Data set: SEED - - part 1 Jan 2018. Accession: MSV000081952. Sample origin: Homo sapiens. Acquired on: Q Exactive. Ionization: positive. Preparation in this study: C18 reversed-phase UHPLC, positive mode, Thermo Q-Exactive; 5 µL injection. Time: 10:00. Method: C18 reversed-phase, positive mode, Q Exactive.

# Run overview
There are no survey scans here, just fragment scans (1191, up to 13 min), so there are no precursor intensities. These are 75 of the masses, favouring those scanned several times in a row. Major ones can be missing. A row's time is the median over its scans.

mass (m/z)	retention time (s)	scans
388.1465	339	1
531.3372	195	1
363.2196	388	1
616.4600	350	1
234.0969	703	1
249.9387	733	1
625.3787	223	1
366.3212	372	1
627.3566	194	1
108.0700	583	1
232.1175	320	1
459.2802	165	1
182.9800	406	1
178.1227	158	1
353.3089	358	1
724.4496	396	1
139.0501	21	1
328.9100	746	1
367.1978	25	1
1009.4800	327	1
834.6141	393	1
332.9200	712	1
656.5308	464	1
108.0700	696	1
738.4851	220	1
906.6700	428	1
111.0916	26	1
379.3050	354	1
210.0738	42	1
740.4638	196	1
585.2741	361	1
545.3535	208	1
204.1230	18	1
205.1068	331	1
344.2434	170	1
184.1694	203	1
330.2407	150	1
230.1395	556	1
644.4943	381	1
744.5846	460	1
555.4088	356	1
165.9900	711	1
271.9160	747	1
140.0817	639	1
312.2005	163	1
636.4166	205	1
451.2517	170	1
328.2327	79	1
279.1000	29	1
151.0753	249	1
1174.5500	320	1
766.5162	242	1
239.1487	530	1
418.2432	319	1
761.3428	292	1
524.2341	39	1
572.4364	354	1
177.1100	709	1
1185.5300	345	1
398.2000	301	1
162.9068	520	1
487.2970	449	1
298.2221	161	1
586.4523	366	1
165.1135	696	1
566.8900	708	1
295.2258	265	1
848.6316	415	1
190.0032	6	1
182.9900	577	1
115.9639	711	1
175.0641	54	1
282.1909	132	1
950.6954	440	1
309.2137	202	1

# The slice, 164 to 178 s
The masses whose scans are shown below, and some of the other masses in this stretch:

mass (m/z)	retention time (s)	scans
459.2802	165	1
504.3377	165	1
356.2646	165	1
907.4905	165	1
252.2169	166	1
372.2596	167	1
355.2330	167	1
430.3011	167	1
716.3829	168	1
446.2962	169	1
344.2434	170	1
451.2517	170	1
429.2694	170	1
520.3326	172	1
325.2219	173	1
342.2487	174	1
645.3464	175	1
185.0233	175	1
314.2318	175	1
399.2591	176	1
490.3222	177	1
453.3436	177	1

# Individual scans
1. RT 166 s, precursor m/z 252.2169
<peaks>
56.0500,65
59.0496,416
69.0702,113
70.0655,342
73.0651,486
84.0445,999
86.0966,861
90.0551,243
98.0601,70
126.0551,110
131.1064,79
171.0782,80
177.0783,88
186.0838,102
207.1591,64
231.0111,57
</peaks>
The ion is C12H30NO4+. A better scan would help confirm this.
Peak assignments:
  m/z 59.0496 C3H7O+
  m/z 69.0702 C5H9+
  m/z 73.0651 C4H9O+
  m/z 131.1064 C7H15O2+
  m/z 207.1591 C10H23O4+ loss of C2H7N

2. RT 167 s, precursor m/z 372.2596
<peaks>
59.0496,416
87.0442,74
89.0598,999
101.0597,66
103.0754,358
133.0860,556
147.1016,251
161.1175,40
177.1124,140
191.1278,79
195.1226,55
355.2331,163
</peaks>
Ion C16H38NO8+, likely [M+NH4]+ of C16H34O8; structure open. Class: Organooxygen compounds.
Peak assignments:
  m/z 59.0496 C3H7O+
  m/z 87.0442 C4H7O2+
  m/z 89.0598 C4H9O2+
  m/z 101.0597 C5H9O2+
  m/z 103.0754 C5H11O2+
  m/z 133.0860 C6H13O3+
  m/z 147.1016 C7H15O3+
  m/z 161.1175 C8H17O3+
  m/z 177.1124 C8H17O4+
  m/z 191.1278 C9H19O4+
  m/z 195.1226 C8H19O5+
  m/z 355.2331 C16H35O8+ loss of NH3
Ranked candidates for C16H34O8 [M+NH4]+:
  COCCOCCOCCOCCOCCOCCOCCOC: 0.08
  CC(O)COC(C)COCCOCCOCCOCCOCCO (in silico): 0.06
  OCCCOCCOCCOCCOCCOCCOCCCO: 0.04
  something else: 0.82

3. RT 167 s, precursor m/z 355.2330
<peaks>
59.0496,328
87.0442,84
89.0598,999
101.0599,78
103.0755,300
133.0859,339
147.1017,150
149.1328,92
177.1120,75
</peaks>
Comes out with scan 2, and together they fit one molecule, C16H34O8, as [M+NH4]+ there and [M+H]+ here. That would make the ion C16H35O8+.
Peak assignments:
  m/z 59.0496 C3H7O+
  m/z 87.0442 C4H7O2+
  m/z 89.0598 C4H9O2+
  m/z 101.0599 C5H9O2+
  m/z 103.0755 C5H11O2+
  m/z 133.0859 C6H13O3+
  m/z 147.1017 C7H15O3+
  m/z 149.1328 C11H17+
  m/z 177.1120 C8H17O4+
Ranked candidates for C16H34O8 [M+H]+:
  COCCOCCOCCOCCOCCOCCOCCOC: 0.23
  COCCOCCOCCOCCOCCOCCOCCCO: 0.05
  something else: 0.72

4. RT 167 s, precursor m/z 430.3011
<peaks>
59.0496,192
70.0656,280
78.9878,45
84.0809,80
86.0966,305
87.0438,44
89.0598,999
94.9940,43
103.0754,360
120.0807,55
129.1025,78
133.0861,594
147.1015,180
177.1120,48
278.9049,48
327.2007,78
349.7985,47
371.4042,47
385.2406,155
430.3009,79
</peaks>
The ion is C19H44NO9+. Class: Organooxygen compounds.
Peak assignments:
  m/z 59.0496 C3H7O+
  m/z 87.0438 C4H7O2+
  m/z 89.0598 C4H9O2+
  m/z 103.0754 C5H11O2+
  m/z 133.0861 C6H13O3+
  m/z 147.1015 C7H15O3+
  m/z 177.1120 C8H17O4+
  m/z 327.2007 C14H31O8+
  m/z 430.3009 precursor

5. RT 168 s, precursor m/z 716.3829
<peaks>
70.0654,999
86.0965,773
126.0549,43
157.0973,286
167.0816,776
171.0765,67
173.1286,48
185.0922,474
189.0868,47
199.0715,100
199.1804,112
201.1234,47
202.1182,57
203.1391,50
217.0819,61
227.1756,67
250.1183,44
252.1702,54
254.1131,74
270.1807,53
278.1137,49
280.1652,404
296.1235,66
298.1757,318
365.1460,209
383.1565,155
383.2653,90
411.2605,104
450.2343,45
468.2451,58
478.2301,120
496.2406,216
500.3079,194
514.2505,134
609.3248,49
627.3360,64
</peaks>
Ion C31H54N7O12+, likely [M+H]+ of C31H53N7O12; structure open.
Peak assignments:
  m/z 70.0654 C4H8N+
  m/z 86.0965 C5H12N+
  m/z 126.0549 C6H8NO2+
  m/z 157.0973 C7H13N2O2+
  m/z 167.0816 C8H11N2O2+
  m/z 171.0765 C7H11N2O3+
  m/z 173.1286 C8H17N2O2+
  m/z 185.0922 C8H13N2O3+
  m/z 189.0868 C7H13N2O4+
  m/z 199.0715 C8H11N2O4+
  m/z 199.1804 C11H23N2O+
  m/z 201.1234 C9H17N2O3+
  m/z 202.1182 C8H16N3O3+
  m/z 203.1391 C9H19N2O3+
  m/z 217.0819 C8H13N2O5+
  m/z 227.1756 C12H23N2O2+
  m/z 250.1183 C12H16N3O3+
  m/z 252.1702 C13H22N3O2+
  m/z 254.1131 C11H16N3O4+
  m/z 270.1807 C13H24N3O3+
  m/z 280.1652 C14H22N3O3+
  m/z 296.1235 C13H18N3O5+
  m/z 298.1757 C14H24N3O4+
  m/z 514.2505 C22H36N5O9+
  m/z 609.3248 C28H45N6O9+
  m/z 627.3360 C28H47N6O10+ loss of C3H7NO2

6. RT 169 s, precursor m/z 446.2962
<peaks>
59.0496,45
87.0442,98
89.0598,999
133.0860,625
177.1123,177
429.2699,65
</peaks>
Ion C19H44NO10+, likely [M+NH4]+ of C19H40O10; structure open. Class: Organooxygen compounds.
Peak assignments:
  m/z 59.0496 C3H7O+
  m/z 87.0442 C4H7O2+
  m/z 89.0598 C4H9O2+
  m/z 133.0860 C6H13O3+
  m/z 177.1123 C8H17O4+
  m/z 429.2699 C19H41O10+ loss of NH3
Ranked candidates for C19H40O10 [M+NH4]+:
  CC(O)COCCOCCOCCOCCOCCOCCOCCOCCO: 0.27
  CC(CO)OCCOCCOCCOCCOCCOCCOCCOCCO (in silico): 0.09
  nonaethylene glycol monomethyl ether, COCCOCCOCCOCCOCCOCCOCCOCCOCCO: 0.07
  OCCCOCCOCCOCCOCCOCCOCCOCCOCCO (in silico): 0.04
  something else: 0.53

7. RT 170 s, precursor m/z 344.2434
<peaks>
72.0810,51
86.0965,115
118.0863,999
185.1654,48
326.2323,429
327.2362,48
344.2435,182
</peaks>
Best ion formula, uncertain: C18H34NO5+.
Peak assignments:
  m/z 72.0810 C4H10N+
  m/z 86.0965 C5H12N+
  m/z 118.0863 C5H12NO2+
  m/z 326.2323 C18H32NO4+ loss of H2O
  m/z 344.2435 precursor

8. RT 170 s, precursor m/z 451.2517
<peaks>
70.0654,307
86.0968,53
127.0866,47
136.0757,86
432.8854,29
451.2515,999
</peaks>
Appears at about the same time as scan 6, and together they fit one molecule, C19H40O10, as [M+NH4]+ there and [M+Na]+ here. Going by this scan only: Small ions: 136.0757 C8H10NO+, 127.0866 C6H11N2O+, 86.0968 C5H12N+, 70.0654 C4H8N+. Possible markers: 136.0757 (tyrosine immonium), 86.0968 (leucine or isoleucine immonium), 70.0654 (proline immonium). Formula: undetermined. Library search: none.

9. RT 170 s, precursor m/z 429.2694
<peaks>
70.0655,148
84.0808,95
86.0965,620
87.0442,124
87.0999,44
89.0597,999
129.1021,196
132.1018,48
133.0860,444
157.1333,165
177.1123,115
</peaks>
Comes out with scan 6, and together they fit one molecule, C19H40O10, as [M+NH4]+ there and [M+H]+ here. Without that clue: Small ions: 133.0860 C6H13O3+, 89.0597 C4H9O2+, 87.0442 C4H7O2+, 86.0965 C5H12N+, 84.0808 C5H10N+, 70.0655 C4H8N+. Possible markers: 133.0860 (polyethylene glycol unit), 89.0597 (polyethylene glycol unit), 86.0965 (leucine or isoleucine immonium). Formula: undetermined. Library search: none.

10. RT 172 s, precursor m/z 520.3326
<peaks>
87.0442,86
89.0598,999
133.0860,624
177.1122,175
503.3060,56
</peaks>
Neutral formula C22H46O12 ([M+NH4]+); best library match undecaethylene glycol, SMILES OCCOCCOCCOCCOCCOCCOCCOCCOCCOCCOCCO.
Peak assignments:
  m/z 87.0442 C4H7O2+
  m/z 89.0598 C4H9O2+ from *CCOCCO
  m/z 133.0860 C6H13O3+ from *CCOCCOCCO
  m/z 177.1122 C8H17O4+ from *CCOCCOCCOCCO
  m/z 503.3060 C22H47O12+ loss of NH3

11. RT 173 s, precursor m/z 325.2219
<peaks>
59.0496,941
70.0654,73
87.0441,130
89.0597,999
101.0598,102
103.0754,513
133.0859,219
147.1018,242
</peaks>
Ion C15H33O7+, likely [M+H]+ of C15H32O7; structure open.
Peak assignments:
  m/z 59.0496 C3H7O+
  m/z 87.0441 C4H7O2+
  m/z 89.0597 C4H9O2+
  m/z 101.0598 C5H9O2+
  m/z 103.0754 C5H11O2+
  m/z 133.0859 C6H13O3+
  m/z 147.1018 C7H15O3+
Ranked candidates for C15H32O7 [M+H]+:
  OCCCOCCCOCCCOCCOCCOCCO (in silico): 0.06
  CCOCCOCCOCCOCCOCCOCCOC: 0.05
  COCCOCCCOCCOCCOCCOCCOC (in silico): 0.03
  something else: 0.86

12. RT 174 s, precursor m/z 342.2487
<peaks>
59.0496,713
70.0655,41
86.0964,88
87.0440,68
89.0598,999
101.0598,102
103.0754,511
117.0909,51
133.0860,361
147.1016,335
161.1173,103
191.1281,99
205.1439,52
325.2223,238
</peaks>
Elutes with scan 11, and together they fit one molecule, C15H32O7, as [M+H]+ there and [M+NH4]+ here. So this ion is probably C15H36NO7+.
Peak assignments:
  m/z 59.0496 C3H7O+
  m/z 87.0440 C4H7O2+
  m/z 89.0598 C4H9O2+
  m/z 101.0598 C5H9O2+
  m/z 103.0754 C5H11O2+
  m/z 117.0909 C6H13O2+
  m/z 133.0860 C6H13O3+
  m/z 147.1016 C7H15O3+
  m/z 161.1173 C8H17O3+
  m/z 325.2223 C15H33O7+ loss of NH3
Ranked candidates for C15H32O7 [M+NH4]+:
  CCOCCOCCOCCOCCOCCOCCOC: 0.11
  COCCOCCCOCCOCCOCCOCCOC (in silico): 0.08
  OCCCOCCCOCCCOCCOCCOCCO (in silico): 0.03
  something else: 0.78

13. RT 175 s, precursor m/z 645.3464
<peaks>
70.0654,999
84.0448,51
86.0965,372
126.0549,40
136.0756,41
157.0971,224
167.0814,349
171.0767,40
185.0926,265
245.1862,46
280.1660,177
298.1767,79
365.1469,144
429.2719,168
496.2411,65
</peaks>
Ion C28H49N6O11+, likely [M+H]+ of C28H48N6O11; structure open.
Peak assignments:
  m/z 70.0654 C4H8N+
  m/z 84.0448 C4H6NO+
  m/z 86.0965 C5H12N+
  m/z 126.0549 C6H8NO2+
  m/z 136.0756 C8H10NO+
  m/z 157.0971 C7H13N2O2+
  m/z 167.0814 C8H11N2O2+
  m/z 171.0767 C7H11N2O3+
  m/z 185.0926 C8H13N2O3+
  m/z 245.1862 C12H25N2O3+
  m/z 280.1660 C14H22N3O3+
  m/z 298.1767 C14H24N3O4+
  m/z 429.2719 C20H37N4O6+
  m/z 496.2411 C22H34N5O8+

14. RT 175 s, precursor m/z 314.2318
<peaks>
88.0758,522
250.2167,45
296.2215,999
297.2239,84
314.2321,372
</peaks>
Best ion formula, uncertain: C17H32NO4+.
Peak assignments:
  m/z 88.0758 C4H10NO+
  m/z 250.2167 C16H28NO+ loss of CH2O2 + H2O
  m/z 296.2215 C17H30NO3+ loss of H2O
  m/z 314.2321 precursor

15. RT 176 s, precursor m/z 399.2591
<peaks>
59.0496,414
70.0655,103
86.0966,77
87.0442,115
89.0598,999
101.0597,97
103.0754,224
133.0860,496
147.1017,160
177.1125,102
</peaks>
Small ions: 147.1017 C7H15O3+, 133.0860 C6H13O3+, 103.0754 C5H11O2+, 101.0597 C5H9O2+, 89.0598 C4H9O2+, 87.0442 C4H7O2+, 86.0966 C5H12N+, 70.0655 C4H8N+, 59.0496 C3H7O+. Possible markers: 133.0860 (polyethylene glycol unit), 89.0598 (polyethylene glycol unit). Ranked ion formulas (unconfirmed): C19H35N4O5+, score 0.16. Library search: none.

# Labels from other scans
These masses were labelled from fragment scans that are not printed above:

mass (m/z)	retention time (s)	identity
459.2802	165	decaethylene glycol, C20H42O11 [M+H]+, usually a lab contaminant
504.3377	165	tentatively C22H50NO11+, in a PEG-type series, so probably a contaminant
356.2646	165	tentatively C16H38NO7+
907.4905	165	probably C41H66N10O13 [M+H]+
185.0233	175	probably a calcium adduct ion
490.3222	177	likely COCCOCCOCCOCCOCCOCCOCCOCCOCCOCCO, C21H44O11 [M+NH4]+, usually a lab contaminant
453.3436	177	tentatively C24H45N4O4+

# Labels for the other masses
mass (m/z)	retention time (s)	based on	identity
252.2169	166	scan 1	probably C12H30NO4+
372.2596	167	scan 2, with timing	probably [M+NH4]+ of the molecule that gives 355.2330 (C16H34O8), in a PEG-type series, so probably a contaminant
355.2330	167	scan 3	probably C16H34O8 [M+H]+, in a PEG-type series, so probably a contaminant
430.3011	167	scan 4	C19H44NO9+, in a PEG-type series, so probably a contaminant
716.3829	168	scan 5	probably C31H53N7O12 [M+H]+
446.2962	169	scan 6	probably C19H40O10 [M+NH4]+, in a PEG-type series, so probably a contaminant
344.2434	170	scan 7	tentatively C18H34NO5+
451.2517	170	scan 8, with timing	probably [M+Na]+ of the molecule that gives 446.2962 (C19H40O10), in a PEG-type series, so probably a contaminant
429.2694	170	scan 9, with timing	probably [M+H]+ of the molecule that gives 446.2962 (C19H40O10), in a PEG-type series, so probably a contaminant
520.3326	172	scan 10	putatively undecaethylene glycol, C22H46O12 [M+NH4]+, usually a lab contaminant
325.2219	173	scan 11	probably C15H32O7 [M+H]+
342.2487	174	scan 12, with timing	probably [M+NH4]+ of the molecule that gives 325.2219 (C15H32O7)
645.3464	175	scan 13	probably C28H48N6O11 [M+H]+
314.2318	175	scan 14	tentatively C17H32NO4+
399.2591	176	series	probably a PEG-type polymer or detergent, one of a series with steps of C2H4O

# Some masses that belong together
- At 167 s, 2 masses probably come from one molecule, C16H34O8, in a PEG-type series, so probably a contaminant: 355.2330 [M+H]+ and 372.2596 [M+NH4]+.
- At 169 s, 3 masses probably come from one molecule, C19H40O10, in a PEG-type series, so probably a contaminant: 446.2962 [M+NH4]+, 429.2694 [M+H]+ and 451.2517 [M+Na]+.
- At 173 s, 2 masses probably come from one molecule, C15H32O7: 325.2219 [M+H]+ and 342.2487 [M+NH4]+.